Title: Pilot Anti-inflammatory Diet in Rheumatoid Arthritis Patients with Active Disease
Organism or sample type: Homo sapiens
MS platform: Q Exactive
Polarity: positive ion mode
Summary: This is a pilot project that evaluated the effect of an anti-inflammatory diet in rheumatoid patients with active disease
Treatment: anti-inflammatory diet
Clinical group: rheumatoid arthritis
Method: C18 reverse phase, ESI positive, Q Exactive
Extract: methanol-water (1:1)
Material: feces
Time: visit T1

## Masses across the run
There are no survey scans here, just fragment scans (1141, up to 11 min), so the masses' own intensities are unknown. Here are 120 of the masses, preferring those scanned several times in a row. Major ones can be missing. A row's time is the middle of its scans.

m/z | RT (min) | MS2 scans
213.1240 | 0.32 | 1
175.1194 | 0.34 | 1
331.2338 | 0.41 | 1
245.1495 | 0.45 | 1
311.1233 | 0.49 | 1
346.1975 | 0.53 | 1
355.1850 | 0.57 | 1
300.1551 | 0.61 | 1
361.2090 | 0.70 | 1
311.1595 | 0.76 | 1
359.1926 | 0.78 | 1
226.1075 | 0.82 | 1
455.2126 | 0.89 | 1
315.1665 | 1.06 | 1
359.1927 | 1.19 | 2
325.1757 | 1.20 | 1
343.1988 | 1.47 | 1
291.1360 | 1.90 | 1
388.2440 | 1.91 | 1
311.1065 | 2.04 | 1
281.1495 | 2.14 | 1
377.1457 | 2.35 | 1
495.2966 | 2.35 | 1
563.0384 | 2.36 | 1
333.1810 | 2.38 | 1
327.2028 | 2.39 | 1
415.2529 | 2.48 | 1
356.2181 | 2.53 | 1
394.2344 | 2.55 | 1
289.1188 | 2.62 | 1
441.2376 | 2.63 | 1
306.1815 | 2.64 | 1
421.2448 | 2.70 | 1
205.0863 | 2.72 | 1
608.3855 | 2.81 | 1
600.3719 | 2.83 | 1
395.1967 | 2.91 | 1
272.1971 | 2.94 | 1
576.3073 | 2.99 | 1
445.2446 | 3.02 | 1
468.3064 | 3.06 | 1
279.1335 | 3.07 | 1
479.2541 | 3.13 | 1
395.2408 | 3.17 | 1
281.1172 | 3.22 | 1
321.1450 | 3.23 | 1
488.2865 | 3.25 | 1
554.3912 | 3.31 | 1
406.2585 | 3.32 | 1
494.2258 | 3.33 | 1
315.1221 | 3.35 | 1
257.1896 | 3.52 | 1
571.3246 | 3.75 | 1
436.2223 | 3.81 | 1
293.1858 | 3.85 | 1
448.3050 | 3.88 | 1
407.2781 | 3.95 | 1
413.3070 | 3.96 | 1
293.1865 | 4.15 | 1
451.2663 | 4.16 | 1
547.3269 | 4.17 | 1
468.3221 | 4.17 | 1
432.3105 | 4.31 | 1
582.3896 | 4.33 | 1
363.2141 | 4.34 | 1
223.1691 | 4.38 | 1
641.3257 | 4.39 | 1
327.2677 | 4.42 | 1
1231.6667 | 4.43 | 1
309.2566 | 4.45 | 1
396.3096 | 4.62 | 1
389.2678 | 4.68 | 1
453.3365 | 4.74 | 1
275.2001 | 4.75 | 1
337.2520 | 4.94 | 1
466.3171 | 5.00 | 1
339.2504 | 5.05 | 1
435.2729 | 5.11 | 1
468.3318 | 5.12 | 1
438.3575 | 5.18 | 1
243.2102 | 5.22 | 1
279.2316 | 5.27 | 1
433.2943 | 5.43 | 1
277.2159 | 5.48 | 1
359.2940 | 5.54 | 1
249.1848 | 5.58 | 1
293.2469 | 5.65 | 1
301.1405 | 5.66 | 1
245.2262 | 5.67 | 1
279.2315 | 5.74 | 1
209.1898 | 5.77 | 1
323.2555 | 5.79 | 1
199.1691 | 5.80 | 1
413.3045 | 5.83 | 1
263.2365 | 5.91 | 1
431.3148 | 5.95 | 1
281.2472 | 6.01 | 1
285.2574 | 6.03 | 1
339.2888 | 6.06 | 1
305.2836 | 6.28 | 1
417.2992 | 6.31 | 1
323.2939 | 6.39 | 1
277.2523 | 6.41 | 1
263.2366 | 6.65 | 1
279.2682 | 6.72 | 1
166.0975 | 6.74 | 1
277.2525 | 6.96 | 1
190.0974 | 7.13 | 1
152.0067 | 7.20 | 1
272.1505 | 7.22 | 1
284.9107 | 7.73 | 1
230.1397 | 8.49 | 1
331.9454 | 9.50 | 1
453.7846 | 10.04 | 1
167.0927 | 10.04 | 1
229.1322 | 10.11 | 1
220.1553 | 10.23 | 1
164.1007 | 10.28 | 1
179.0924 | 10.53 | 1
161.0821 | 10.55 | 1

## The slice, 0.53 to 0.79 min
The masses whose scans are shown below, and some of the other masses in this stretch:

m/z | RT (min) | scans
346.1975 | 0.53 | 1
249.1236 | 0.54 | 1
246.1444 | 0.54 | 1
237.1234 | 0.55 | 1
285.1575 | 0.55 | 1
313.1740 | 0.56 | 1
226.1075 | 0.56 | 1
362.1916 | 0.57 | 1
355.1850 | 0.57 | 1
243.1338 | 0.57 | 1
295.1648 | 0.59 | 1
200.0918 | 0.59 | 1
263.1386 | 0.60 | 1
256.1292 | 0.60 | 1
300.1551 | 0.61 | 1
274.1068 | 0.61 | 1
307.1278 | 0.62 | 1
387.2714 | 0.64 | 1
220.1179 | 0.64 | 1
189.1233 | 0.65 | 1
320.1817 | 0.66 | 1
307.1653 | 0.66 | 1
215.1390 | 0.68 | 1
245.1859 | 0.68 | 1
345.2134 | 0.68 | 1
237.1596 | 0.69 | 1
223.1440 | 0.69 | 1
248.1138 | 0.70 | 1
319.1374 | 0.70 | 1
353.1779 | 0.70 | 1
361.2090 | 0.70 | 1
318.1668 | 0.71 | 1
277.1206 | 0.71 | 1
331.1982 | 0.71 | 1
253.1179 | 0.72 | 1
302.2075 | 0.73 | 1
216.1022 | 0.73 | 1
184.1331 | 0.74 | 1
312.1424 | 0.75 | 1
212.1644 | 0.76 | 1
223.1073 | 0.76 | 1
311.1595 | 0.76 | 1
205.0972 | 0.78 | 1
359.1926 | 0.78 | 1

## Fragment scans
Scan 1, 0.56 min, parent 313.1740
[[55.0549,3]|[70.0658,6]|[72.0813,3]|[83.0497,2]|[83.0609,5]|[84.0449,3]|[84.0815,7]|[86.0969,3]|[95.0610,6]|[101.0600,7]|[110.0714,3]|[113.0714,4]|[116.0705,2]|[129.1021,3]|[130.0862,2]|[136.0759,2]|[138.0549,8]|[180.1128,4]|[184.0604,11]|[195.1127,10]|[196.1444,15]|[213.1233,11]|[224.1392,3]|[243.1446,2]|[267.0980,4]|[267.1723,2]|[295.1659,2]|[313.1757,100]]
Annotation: Ion formula probably C15H25N2O5+. Another ion of the same compound would help confirm this. Confidence 0.71.
Fragment ions: 55.0549: C4H7+ | 70.0658: C4H8N+ | 72.0813: C4H10N+ | 83.0497: C5H7O+ | 83.0609: C4H7N2+ | 84.0449: C4H6NO+ | 84.0815: C5H10N+ | 86.0969: C5H12N+ | 95.0610: C5H7N2+ | 101.0600: C5H9O2+ | 113.0714: C5H9N2O+ | 116.0705: C5H10NO2+ (C10H15NO3 lost) | 129.1021: C6H13N2O+ (C9H12O4 lost) | 130.0862: C6H12NO2+ (C9H13NO3 lost) | 136.0759: C8H10NO+ (C7H15NO4 lost) | 138.0549: C7H8NO2+ (C8H17NO3 lost) | 184.0604: C8H10NO4+ (C7H15NO lost) | 195.1127: C10H15N2O2+ (C5H10O3 lost) | 213.1233: C10H17N2O3+ (C5H8O2 lost) | 295.1659: C15H23N2O4+ (H2O lost) | 313.1757: C15H25N2O5+ (precursor)

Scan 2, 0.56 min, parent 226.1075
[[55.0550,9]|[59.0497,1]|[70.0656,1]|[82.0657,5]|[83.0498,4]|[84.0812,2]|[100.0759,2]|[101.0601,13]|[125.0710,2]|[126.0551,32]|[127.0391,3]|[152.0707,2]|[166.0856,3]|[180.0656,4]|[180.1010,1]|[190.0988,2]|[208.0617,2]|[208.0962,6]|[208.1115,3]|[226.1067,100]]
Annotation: C11H16NO4+; most likely C11H15NO4 as [M+H]+. No structure assigned. Confidence 0.91.
Ranked candidates for C11H15NO4 [M+H]+: 5-(3-hydroxy-2-methyl-4-oxo-1-pyridinyl)pentanoic acid, Cc1c(O)c(=O)ccn1CCCCC(=O)O, p=17% | Cc1cc(O)cc(=O)n1CCCCC(=O)O (in silico), p=6% | other, p=77%
Fragment ions: 55.0550: C4H7+ (C7H9NO4 lost) | 59.0497: C3H7O+ (C8H9NO3 lost) | 70.0656: C4H8N+ (C7H8O4 lost) | 82.0657: C5H8N+ (C6H8O4 lost) | 83.0498: C5H7O+ (C6H9NO3 lost) | 84.0812: C5H10N+ (C6H6O4 lost) | 100.0759: C5H10NO+ (C6H6O3 lost) | 101.0601: C5H9O2+ (C6H7NO2 lost) | 126.0551: C6H8NO2+ (C5H8O2 lost) | 127.0391: C6H7O3+ (C5H9NO lost) | 152.0707: C8H10NO2+ (C3H6O2 lost) | 166.0856: C9H12NO2+ (C2H4O2 lost) | 180.0656: C9H10NO3+ (C2H6O lost) | 208.0962: C11H14NO3+ (H2O lost) | 226.1067: C11H16NO4+ (precursor)

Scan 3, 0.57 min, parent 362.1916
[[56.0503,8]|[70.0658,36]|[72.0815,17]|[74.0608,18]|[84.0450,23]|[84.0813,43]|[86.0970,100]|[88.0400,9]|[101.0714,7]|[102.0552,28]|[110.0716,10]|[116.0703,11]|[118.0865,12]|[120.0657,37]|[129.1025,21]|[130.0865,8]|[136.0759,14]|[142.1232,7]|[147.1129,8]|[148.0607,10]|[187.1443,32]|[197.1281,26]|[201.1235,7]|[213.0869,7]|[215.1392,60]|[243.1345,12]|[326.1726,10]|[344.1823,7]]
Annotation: C15H28N3O7+; most likely C15H27N3O7 as [M+H]+. No structure assigned. Confidence 0.97. Likely class: Polypeptides.
Ranked candidates for C15H27N3O7 [M+H]+: Leu-Glu-Thr, CC(C)CC(N)C(=O)NC(CCC(=O)O)C(=O)NC(C(=O)O)C(C)O, p=9% | Ile-Glu-Thr, CCC(C)C(N)C(=O)NC(CCC(=O)O)C(=O)NC(C(=O)O)C(C)O, p=5% | Leu-Thr-Glu, CC(C)CC(N)C(=O)NC(C(=O)NC(CCC(=O)O)C(=O)O)C(C)O, p=4% | other, p=82%
Fragment ions: 56.0503: C3H6N+ | 70.0658: C4H8N+ | 72.0815: C4H10N+ | 74.0608: C3H8NO+ | 84.0450: C4H6NO+ | 84.0813: C5H10N+ | 86.0970: C5H12N+ | 88.0400: C3H6NO2+ | 101.0714: C4H9N2O+ | 102.0552: C4H8NO2+ | 110.0716: C5H8N3+ | 116.0703: C5H10NO2+ | 118.0865: C5H12NO2+ | 120.0657: C4H10NO3+ | 129.1025: C6H13N2O+ | 130.0865: C6H12NO2+ | 136.0759: C8H10NO+ | 142.1232: C8H16NO+ | 147.1129: C6H15N2O2+ | 148.0607: C5H10NO4+ | 187.1443: C9H19N2O2+ (C6H9NO5 lost) | 197.1281: C10H17N2O2+ (C5H11NO5 lost) | 201.1235: C9H17N2O3+ (C6H11NO4 lost) | 213.0869: C9H13N2O4+ (C6H15NO3 lost) | 215.1392: C10H19N2O3+ (C5H9NO4 lost) | 243.1345: C11H19N2O4+ (C4H9NO3 lost) | 326.1726: C15H24N3O5+ (2 H2O lost) | 344.1823: C15H26N3O6+ (H2O lost)

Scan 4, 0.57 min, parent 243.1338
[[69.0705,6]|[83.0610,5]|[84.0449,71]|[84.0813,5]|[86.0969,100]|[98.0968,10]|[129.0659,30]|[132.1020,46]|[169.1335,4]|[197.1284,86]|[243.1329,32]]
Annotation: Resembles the [M+H]+ spectrum of Pyroglutamylvaline (CC(C)C(NC(=O)C1CCC(=O)N1)C(=O)O, m/z 229.1183); the precursor differs by +CH2. That gives C11H18N2O4 ([M+H]+). Suggests one more CH2 (methylated form or homolog). Treat the relationship as a lead only.
Fragment ions: 69.0705: C5H9+ (C6H10N2O4 lost) | 84.0449: C4H6NO+ (C7H13NO3 lost) | 84.0813: C5H10N+ (C6H9NO4 lost) | 86.0969: C5H12N+ (C6H7NO4 lost) | 129.0659: C5H9N2O2+ (C6H10O2 lost) | 132.1020: C6H14NO2+ (C5H5NO2 lost) | 169.1335: C9H17N2O+ (C2H2O3 lost) | 197.1284: C10H17N2O2+ (CH2O2 lost) | 243.1329: C11H19N2O4+ (precursor)

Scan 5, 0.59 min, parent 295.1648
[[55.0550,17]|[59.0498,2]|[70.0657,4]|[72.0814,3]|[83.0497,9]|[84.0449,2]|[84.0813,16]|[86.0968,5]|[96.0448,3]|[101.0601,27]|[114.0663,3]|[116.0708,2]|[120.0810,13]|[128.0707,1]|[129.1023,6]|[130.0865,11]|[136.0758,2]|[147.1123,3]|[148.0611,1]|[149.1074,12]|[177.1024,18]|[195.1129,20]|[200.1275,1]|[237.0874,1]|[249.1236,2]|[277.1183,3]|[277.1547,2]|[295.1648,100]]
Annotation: Ion formula probably C15H23N2O4+. Confidence 0.78.
Fragment ions: 55.0550: C4H7+ | 59.0498: C3H7O+ | 70.0657: C4H8N+ | 72.0814: C4H10N+ | 83.0497: C5H7O+ | 84.0449: C4H6NO+ | 84.0813: C5H10N+ | 86.0968: C5H12N+ | 96.0448: C5H6NO+ (C10H17NO3 lost) | 101.0601: C5H9O2+ (C10H14N2O2 lost) | 116.0708: C5H10NO2+ (C10H13NO2 lost) | 120.0810: C8H10N+ (C7H13NO4 lost) | 128.0707: C6H10NO2+ (C9H13NO2 lost) | 129.1023: C6H13N2O+ (C9H10O3 lost) | 130.0865: C6H12NO2+ (C9H11NO2 lost) | 136.0758: C8H10NO+ (C7H13NO3 lost) | 147.1123: C6H15N2O2+ (C9H8O2 lost) | 148.0611: C5H10NO4+ (C10H13N lost) | 149.1074: C9H13N2+ (C6H10O4 lost) | 177.1024: C10H13N2O+ (C5H10O3 lost) | 195.1129: C10H15N2O2+ (C5H8O2 lost) | 200.1275: C10H18NO3+ (C5H5NO lost) | 237.0874: C11H13N2O4+ (C4H10 lost) | 249.1236: C13H17N2O3+ (C2H6O lost) | 277.1547: C15H21N2O3+ (H2O lost) | 295.1648: C15H23N2O4+ (precursor)

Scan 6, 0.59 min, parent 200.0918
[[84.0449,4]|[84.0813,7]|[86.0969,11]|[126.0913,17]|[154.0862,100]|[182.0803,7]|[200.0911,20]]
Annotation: Composition C9H14NO4+; not identified further. Confidence 1.00. Likely class: Carboxylic acids and derivatives.
Fragment ions: 84.0449: C4H6NO+ (C5H8O3 lost) | 84.0813: C5H10N+ (C4H4O4 lost) | 86.0969: C5H12N+ (C4H2O4 lost) | 126.0913: C7H12NO+ (C2H2O3 lost) | 154.0862: C8H12NO2+ (CH2O2 lost) | 200.0911: C9H14NO4+ (precursor)

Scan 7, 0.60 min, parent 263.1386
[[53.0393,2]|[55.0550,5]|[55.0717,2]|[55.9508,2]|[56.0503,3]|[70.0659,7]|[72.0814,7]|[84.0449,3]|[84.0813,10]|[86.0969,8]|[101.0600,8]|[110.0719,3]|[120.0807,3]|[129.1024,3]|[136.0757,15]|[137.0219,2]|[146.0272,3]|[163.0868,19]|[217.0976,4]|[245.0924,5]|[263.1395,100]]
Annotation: Composition C14H19N2O3+; not identified further. Confidence 0.97.
Fragment ions: 53.0393: C4H5+ | 55.0550: C4H7+ | 56.0503: C3H6N+ | 70.0659: C4H8N+ (C10H11NO3 lost) | 72.0814: C4H10N+ (C10H9NO3 lost) | 84.0449: C4H6NO+ (C10H13NO2 lost) | 84.0813: C5H10N+ (C9H9NO3 lost) | 86.0969: C5H12N+ (C9H7NO3 lost) | 101.0600: C5H9O2+ (C9H10N2O lost) | 120.0807: C8H10N+ (C6H9NO3 lost) | 129.1024: C6H13N2O+ (C8H6O2 lost) | 136.0757: C8H10NO+ (C6H9NO2 lost) | 163.0868: C9H11N2O+ (C5H8O2 lost) | 217.0976: C12H13N2O2+ (C2H6O lost) | 263.1395: C14H19N2O3+ (precursor)

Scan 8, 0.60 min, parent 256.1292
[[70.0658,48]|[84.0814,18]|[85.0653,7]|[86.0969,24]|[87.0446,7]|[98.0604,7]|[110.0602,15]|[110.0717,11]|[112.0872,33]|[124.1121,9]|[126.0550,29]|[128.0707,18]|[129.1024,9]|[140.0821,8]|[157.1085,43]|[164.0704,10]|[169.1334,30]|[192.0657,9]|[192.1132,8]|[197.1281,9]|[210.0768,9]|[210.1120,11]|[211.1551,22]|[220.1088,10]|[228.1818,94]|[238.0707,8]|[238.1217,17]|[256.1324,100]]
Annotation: Mass differences fit 2 H2O to 220.1088, C6H10O4 to 110.0717. Small ions: 140.0821 C6H10N3O+, 129.1024 C6H13N2O+, 128.0707 C6H10NO2+, 126.0550 C6H8NO2+, 124.1121 C8H14N+, 112.0872 C5H10N3+, 110.0717 C5H8N3+, 110.0602 C6H8NO+, 98.0604 C5H8NO+, 87.0446 C4H7O2+, 86.0969 C5H12N+, 85.0653 C5H9O+, 84.0814 C5H10N+, 70.0658 C4H8N+.

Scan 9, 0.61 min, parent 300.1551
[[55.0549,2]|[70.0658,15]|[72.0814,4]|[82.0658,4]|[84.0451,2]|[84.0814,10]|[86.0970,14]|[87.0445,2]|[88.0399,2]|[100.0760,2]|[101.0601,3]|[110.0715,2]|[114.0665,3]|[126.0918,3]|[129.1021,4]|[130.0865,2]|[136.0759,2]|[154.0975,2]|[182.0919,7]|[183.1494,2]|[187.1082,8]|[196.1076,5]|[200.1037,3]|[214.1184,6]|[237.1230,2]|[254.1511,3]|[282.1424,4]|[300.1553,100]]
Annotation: C13H22N3O5+; most likely C13H21N3O5 as [M+H]+. No structure assigned. Confidence 0.70.
Fragment ions: 55.0549: C4H7+ | 70.0658: C4H8N+ | 72.0814: C4H10N+ | 82.0658: C5H8N+ | 84.0451: C4H6NO+ | 84.0814: C5H10N+ | 86.0970: C5H12N+ | 87.0445: C4H7O2+ | 88.0399: C3H6NO2+ | 100.0760: C5H10NO+ | 101.0601: C5H9O2+ (C8H13N3O3 lost) | 110.0715: C5H8N3+ (C8H14O5 lost) | 114.0665: C4H8N3O+ (C9H14O4 lost) | 126.0918: C7H12NO+ (C6H10N2O4 lost) | 129.1021: C6H13N2O+ (C7H9NO4 lost) | 130.0865: C6H12NO2+ (C7H10N2O3 lost) | 136.0759: C8H10NO+ (C5H12N2O4 lost) | 154.0975: C7H12N3O+ (C6H10O4 lost) | 182.0919: C8H12N3O2+ (C5H10O3 lost) | 183.1494: C10H19N2O+ (C3H3NO4 lost) | 187.1082: C8H15N2O3+ (C5H7NO2 lost) | 196.1076: C9H14N3O2+ (C4H8O3 lost) | 200.1037: C8H14N3O3+ (C5H8O2 lost) | 214.1184: C9H16N3O3+ (C4H6O2 lost) | 237.1230: C12H17N2O3+ (CH5NO2 lost) | 254.1511: C12H20N3O3+ (CH2O2 lost) | 300.1553: C13H22N3O5+ (precursor)

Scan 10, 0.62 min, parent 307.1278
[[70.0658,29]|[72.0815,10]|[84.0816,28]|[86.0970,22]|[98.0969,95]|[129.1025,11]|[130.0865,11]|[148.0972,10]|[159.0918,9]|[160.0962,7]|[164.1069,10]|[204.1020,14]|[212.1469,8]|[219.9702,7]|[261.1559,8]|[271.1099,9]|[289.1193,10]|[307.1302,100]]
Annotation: Candidate ion formulas, none certain: C15H19N2O5+ 0.86. Top candidate: [M+H]+ of C15H18N2O5. If C15H19N2O5+: fragments: 289.1193 C15H17N2O4+, 204.1020 C12H14NO2+, 164.1069 C10H14NO+, 160.0962 C7H14NO3+, 159.0918 C10H11N2+, 148.0972 C6H14NO3+, 130.0865 C6H12NO2+, 129.1025 C6H13N2O+, 98.0969 C6H12N+, 86.0970 C5H12N+, 84.0816 C5H10N+, 72.0815 C4H10N+, 70.0658 C4H8N+.

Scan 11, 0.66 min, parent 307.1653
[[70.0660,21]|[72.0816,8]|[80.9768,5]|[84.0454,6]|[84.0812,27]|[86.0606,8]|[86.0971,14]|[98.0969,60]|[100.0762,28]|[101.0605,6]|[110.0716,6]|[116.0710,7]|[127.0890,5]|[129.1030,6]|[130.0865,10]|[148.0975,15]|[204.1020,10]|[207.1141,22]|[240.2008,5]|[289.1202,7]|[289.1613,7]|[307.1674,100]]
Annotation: Ion formula probably C16H23N2O4+. This scan alone may not settle the call. Confidence 0.71.
Fragment ions: 70.0660: C4H8N+ | 72.0816: C4H10N+ | 84.0454: C4H6NO+ | 84.0812: C5H10N+ | 86.0606: C4H8NO+ | 86.0971: C5H12N+ | 98.0969: C6H12N+ | 100.0762: C5H10NO+ | 101.0605: C5H9O2+ | 116.0710: C5H10NO2+ (C11H13NO2 lost) | 129.1030: C6H13N2O+ (C10H10O3 lost) | 130.0865: C6H12NO2+ (C10H11NO2 lost) | 148.0975: C6H14NO3+ (C10H9NO lost) | 204.1020: C12H14NO2+ (C4H9NO2 lost) | 207.1141: C11H15N2O2+ (C5H8O2 lost) | 307.1674: C16H23N2O4+ (precursor)

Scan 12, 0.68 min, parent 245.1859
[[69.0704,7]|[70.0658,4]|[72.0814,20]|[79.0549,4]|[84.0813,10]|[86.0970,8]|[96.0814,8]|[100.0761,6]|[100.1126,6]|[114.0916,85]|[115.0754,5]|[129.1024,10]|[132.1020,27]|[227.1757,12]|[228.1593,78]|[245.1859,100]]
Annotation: Likely N-(6-aminohexanoyl)-6-aminohexanoic acid, NCCCCCC(=O)NCCCCCC(=O)O (C12H24N2O3, [M+H]+). Confidence 0.72. Likely class: Fatty Acyls.
Ranked candidates for C12H24N2O3 [M+H]+: N-(6-aminohexanoyl)-6-aminohexanoic acid, NCCCCCC(=O)NCCCCCC(=O)O, p=72% | other, p=28%
Fragment ions: 69.0704: C5H9+ (C7H16N2O3 lost) | 70.0658: C4H8N+ (C8H17NO3 lost) | 72.0814: C4H10N+ from *CCCCN | 79.0549: C6H7+ | 84.0813: C5H10N+ (C7H15NO3 lost) | 86.0970: C5H12N+ from *CCCCCN | 96.0814: C6H10N+ (C6H15NO3 lost) | 100.0761: C5H10NO+ (C7H15NO2 lost) | 100.1126: C6H14N+ (C6H11NO3 lost) | 114.0916: C6H12NO+ from *C(=O)CCCCCN | 115.0754: C6H11O2+ from *CCCCCC(=O)O | 129.1024: C6H13N2O+ from *NC(=O)CCCCCN | 132.1020: C6H14NO2+ from *NCCCCCC(=O)O | 227.1757: C12H23N2O2+ (H2O lost) | 228.1593: C12H22NO3+ (NH3 lost) | 245.1859: C12H25N2O3+ (precursor)

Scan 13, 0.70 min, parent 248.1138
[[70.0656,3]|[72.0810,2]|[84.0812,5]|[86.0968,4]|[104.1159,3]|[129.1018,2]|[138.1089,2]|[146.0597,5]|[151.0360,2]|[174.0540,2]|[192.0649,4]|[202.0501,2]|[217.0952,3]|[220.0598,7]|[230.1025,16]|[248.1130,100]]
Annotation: Mass differences fit C6H8O6 to 72.0810. Small ions: 86.0968 C5H12N+, 84.0812 C5H10N+, 72.0810 C4H10N+, 70.0656 C4H8N+.

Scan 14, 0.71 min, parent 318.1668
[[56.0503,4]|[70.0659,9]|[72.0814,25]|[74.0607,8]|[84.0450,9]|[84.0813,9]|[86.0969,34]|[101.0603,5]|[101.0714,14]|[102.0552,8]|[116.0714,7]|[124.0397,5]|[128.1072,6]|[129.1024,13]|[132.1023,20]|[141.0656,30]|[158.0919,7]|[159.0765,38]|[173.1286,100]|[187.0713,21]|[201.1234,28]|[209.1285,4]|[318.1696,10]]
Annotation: C13H24N3O6+; most likely C13H23N3O6 as [M+H]+. No structure assigned. Confidence 0.96.
Fragment ions: 56.0503: C3H6N+ | 70.0659: C4H8N+ | 72.0814: C4H10N+ | 74.0607: C3H8NO+ | 84.0450: C4H6NO+ | 84.0813: C5H10N+ | 86.0969: C5H12N+ | 101.0603: C5H9O2+ | 101.0714: C4H9N2O+ | 102.0552: C4H8NO2+ | 116.0714: C5H10NO2+ | 124.0397: C6H6NO2+ (C7H18N2O4 lost) | 128.1072: C7H14NO+ (C6H10N2O5 lost) | 129.1024: C6H13N2O+ (C7H11NO5 lost) | 132.1023: C6H14NO2+ (C7H10N2O4 lost) | 141.0656: C6H9N2O2+ (C7H15NO4 lost) | 158.0919: C6H12N3O2+ (C7H12O4 lost) | 159.0765: C6H11N2O3+ (C7H13NO3 lost) | 173.1286: C8H17N2O2+ (C5H7NO4 lost) | 187.0713: C7H11N2O4+ (C6H13NO2 lost) | 201.1234: C9H17N2O3+ (C4H7NO3 lost) | 209.1285: C11H17N2O2+ (C2H7NO4 lost) | 318.1696: C13H24N3O6+ (precursor)

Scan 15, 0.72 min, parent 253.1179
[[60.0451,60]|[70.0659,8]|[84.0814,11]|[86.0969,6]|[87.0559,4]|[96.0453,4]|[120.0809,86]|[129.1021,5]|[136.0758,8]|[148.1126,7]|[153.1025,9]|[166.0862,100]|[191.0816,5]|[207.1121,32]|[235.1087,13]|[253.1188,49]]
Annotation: [M+H]+ of C12H16N2O4. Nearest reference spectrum Ser-phe, NC(CO)C(=O)NC(Cc1ccccc1)C(=O)O; the fit is partial, so an isomer is as likely. Class: Organic acids and derivatives > Carboxylic acids and derivatives.
Fragment ions: 60.0451: C2H6NO+ (C10H11NO3 lost) | 70.0659: C4H8N+ (C8H9NO4 lost) | 84.0814: C5H10N+ (C7H7NO4 lost) | 86.0969: C5H12N+ (C7H5NO4 lost) | 87.0559: C3H7N2O+ (C9H10O3 lost) | 120.0809: C8H10N+ (C4H7NO4 lost) | 129.1021: C6H13N2O+ (C6H4O3 lost) | 136.0758: C8H10NO+ (C4H7NO3 lost) | 166.0862: C9H12NO2+ (C3H5NO2 lost) | 235.1087: C12H15N2O3+ (H2O lost) | 253.1188: C12H17N2O4+ (precursor)

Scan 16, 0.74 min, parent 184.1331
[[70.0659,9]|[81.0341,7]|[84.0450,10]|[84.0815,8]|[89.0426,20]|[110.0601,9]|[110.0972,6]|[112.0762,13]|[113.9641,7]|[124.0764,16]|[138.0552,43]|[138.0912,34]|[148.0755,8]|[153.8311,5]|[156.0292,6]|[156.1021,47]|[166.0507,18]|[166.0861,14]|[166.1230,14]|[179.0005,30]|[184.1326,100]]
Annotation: Composition C10H18NO2+; not identified further. Confidence 0.92.
Fragment ions: 70.0659: C4H8N+ (C6H10O2 lost) | 81.0341: C5H5O+ (C5H13NO lost) | 84.0450: C4H6NO+ (C6H12O lost) | 84.0815: C5H10N+ (C5H8O2 lost) | 110.0601: C6H8NO+ (C4H10O lost) | 110.0972: C7H12N+ (C3H6O2 lost) | 112.0762: C6H10NO+ (C4H8O lost) | 124.0764: C7H10NO+ (C3H8O lost) | 138.0912: C8H12NO+ (C2H6O lost) | 156.1021: C8H14NO2+ (C2H4 lost) | 166.1230: C10H16NO+ (H2O lost) | 184.1326: C10H18NO2+ (precursor)

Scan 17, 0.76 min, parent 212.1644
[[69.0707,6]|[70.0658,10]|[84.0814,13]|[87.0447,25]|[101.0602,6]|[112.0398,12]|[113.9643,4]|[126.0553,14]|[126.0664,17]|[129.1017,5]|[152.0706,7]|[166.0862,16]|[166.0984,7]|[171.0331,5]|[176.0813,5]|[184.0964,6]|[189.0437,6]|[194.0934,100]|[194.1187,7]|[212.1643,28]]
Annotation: Ion formula probably C12H22NO2+.

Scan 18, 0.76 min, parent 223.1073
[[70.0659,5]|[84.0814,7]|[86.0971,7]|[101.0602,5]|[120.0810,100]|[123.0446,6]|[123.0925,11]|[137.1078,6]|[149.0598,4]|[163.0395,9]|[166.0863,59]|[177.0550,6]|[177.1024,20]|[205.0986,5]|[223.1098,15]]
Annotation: Glycyl-phenylalanine, NCC(=O)NC(Cc1ccccc1)C(=O)O or a close isomer (C11H14N2O3, [M+H]+). Confidence 0.90. Likely class: Carboxylic acids and derivatives.
Fragment ions: 70.0659: C4H8N+ (C7H7NO3 lost) | 84.0814: C5H10N+ (C6H5NO3 lost) | 86.0971: C5H12N+ (C6H3NO3 lost) | 101.0602: C5H9O2+ (C6H6N2O lost) | 120.0810: C8H10N+ (C3H5NO3 lost) | 123.0446: C7H7O2+ (C4H8N2O lost) | 123.0925: C7H11N2+ (C4H4O3 lost) | 137.1078: C8H13N2+ (C3H2O3 lost) | 149.0598: C9H9O2+ (C2H6N2O lost) | 163.0395: C9H7O3+ (C2H8N2 lost) | 166.0863: C9H12NO2+ (C2H3NO lost) | 177.0550: C10H9O3+ (CH6N2 lost) | 177.1024: C10H13N2O+ (CH2O2 lost) | 223.1098: C11H15N2O3+ (precursor)

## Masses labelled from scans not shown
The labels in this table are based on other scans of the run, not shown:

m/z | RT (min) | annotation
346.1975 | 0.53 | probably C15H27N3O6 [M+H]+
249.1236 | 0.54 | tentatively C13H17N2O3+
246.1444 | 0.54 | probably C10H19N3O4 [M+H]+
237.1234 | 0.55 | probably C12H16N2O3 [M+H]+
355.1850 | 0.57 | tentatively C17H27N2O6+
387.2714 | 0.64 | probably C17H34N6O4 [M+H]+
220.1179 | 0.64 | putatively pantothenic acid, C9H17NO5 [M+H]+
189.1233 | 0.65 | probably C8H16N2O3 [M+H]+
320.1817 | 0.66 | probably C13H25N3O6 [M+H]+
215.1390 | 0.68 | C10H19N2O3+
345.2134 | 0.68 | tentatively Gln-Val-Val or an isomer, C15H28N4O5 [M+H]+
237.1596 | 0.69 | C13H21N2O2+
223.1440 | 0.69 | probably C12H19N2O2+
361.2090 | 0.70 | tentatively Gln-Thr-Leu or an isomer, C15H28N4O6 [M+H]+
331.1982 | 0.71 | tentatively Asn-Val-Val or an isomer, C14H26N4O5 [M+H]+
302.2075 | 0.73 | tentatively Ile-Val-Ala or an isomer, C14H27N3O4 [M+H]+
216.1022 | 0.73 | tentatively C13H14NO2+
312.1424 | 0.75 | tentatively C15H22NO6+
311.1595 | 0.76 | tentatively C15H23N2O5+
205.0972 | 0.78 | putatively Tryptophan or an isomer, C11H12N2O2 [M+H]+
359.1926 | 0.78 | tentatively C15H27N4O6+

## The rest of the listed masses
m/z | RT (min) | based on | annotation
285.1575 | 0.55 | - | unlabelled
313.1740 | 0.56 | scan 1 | tentatively C15H25N2O5+
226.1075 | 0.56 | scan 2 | probably C11H15NO4 [M+H]+
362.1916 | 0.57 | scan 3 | probably C15H27N3O7 [M+H]+
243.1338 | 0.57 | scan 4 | probably C11H18N2O4 [M+H]+
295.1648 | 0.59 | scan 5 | tentatively C15H23N2O4+
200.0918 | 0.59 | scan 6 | C9H14NO4+
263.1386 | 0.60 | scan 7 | C14H19N2O3+
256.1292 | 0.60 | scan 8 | unlabelled
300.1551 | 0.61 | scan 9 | probably C13H21N3O5 [M+H]+
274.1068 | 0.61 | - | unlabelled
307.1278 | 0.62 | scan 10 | unlabelled
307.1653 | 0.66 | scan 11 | tentatively C16H23N2O4+
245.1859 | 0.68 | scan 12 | likely N-(6-aminohexanoyl)-6-aminohexanoic acid, C12H24N2O3 [M+H]+, usually a lab contaminant
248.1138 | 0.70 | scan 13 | unlabelled
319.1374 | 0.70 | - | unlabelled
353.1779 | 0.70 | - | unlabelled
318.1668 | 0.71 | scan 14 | probably C13H23N3O6 [M+H]+
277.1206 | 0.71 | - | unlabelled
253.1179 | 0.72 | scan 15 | tentatively Ser-phe or an isomer, C12H16N2O4 [M+H]+
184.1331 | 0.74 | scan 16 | C10H18NO2+
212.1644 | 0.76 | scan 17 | tentatively C12H22NO2+
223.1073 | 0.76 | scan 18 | Glycyl-phenylalanine or an isomer, C11H14N2O3 [M+H]+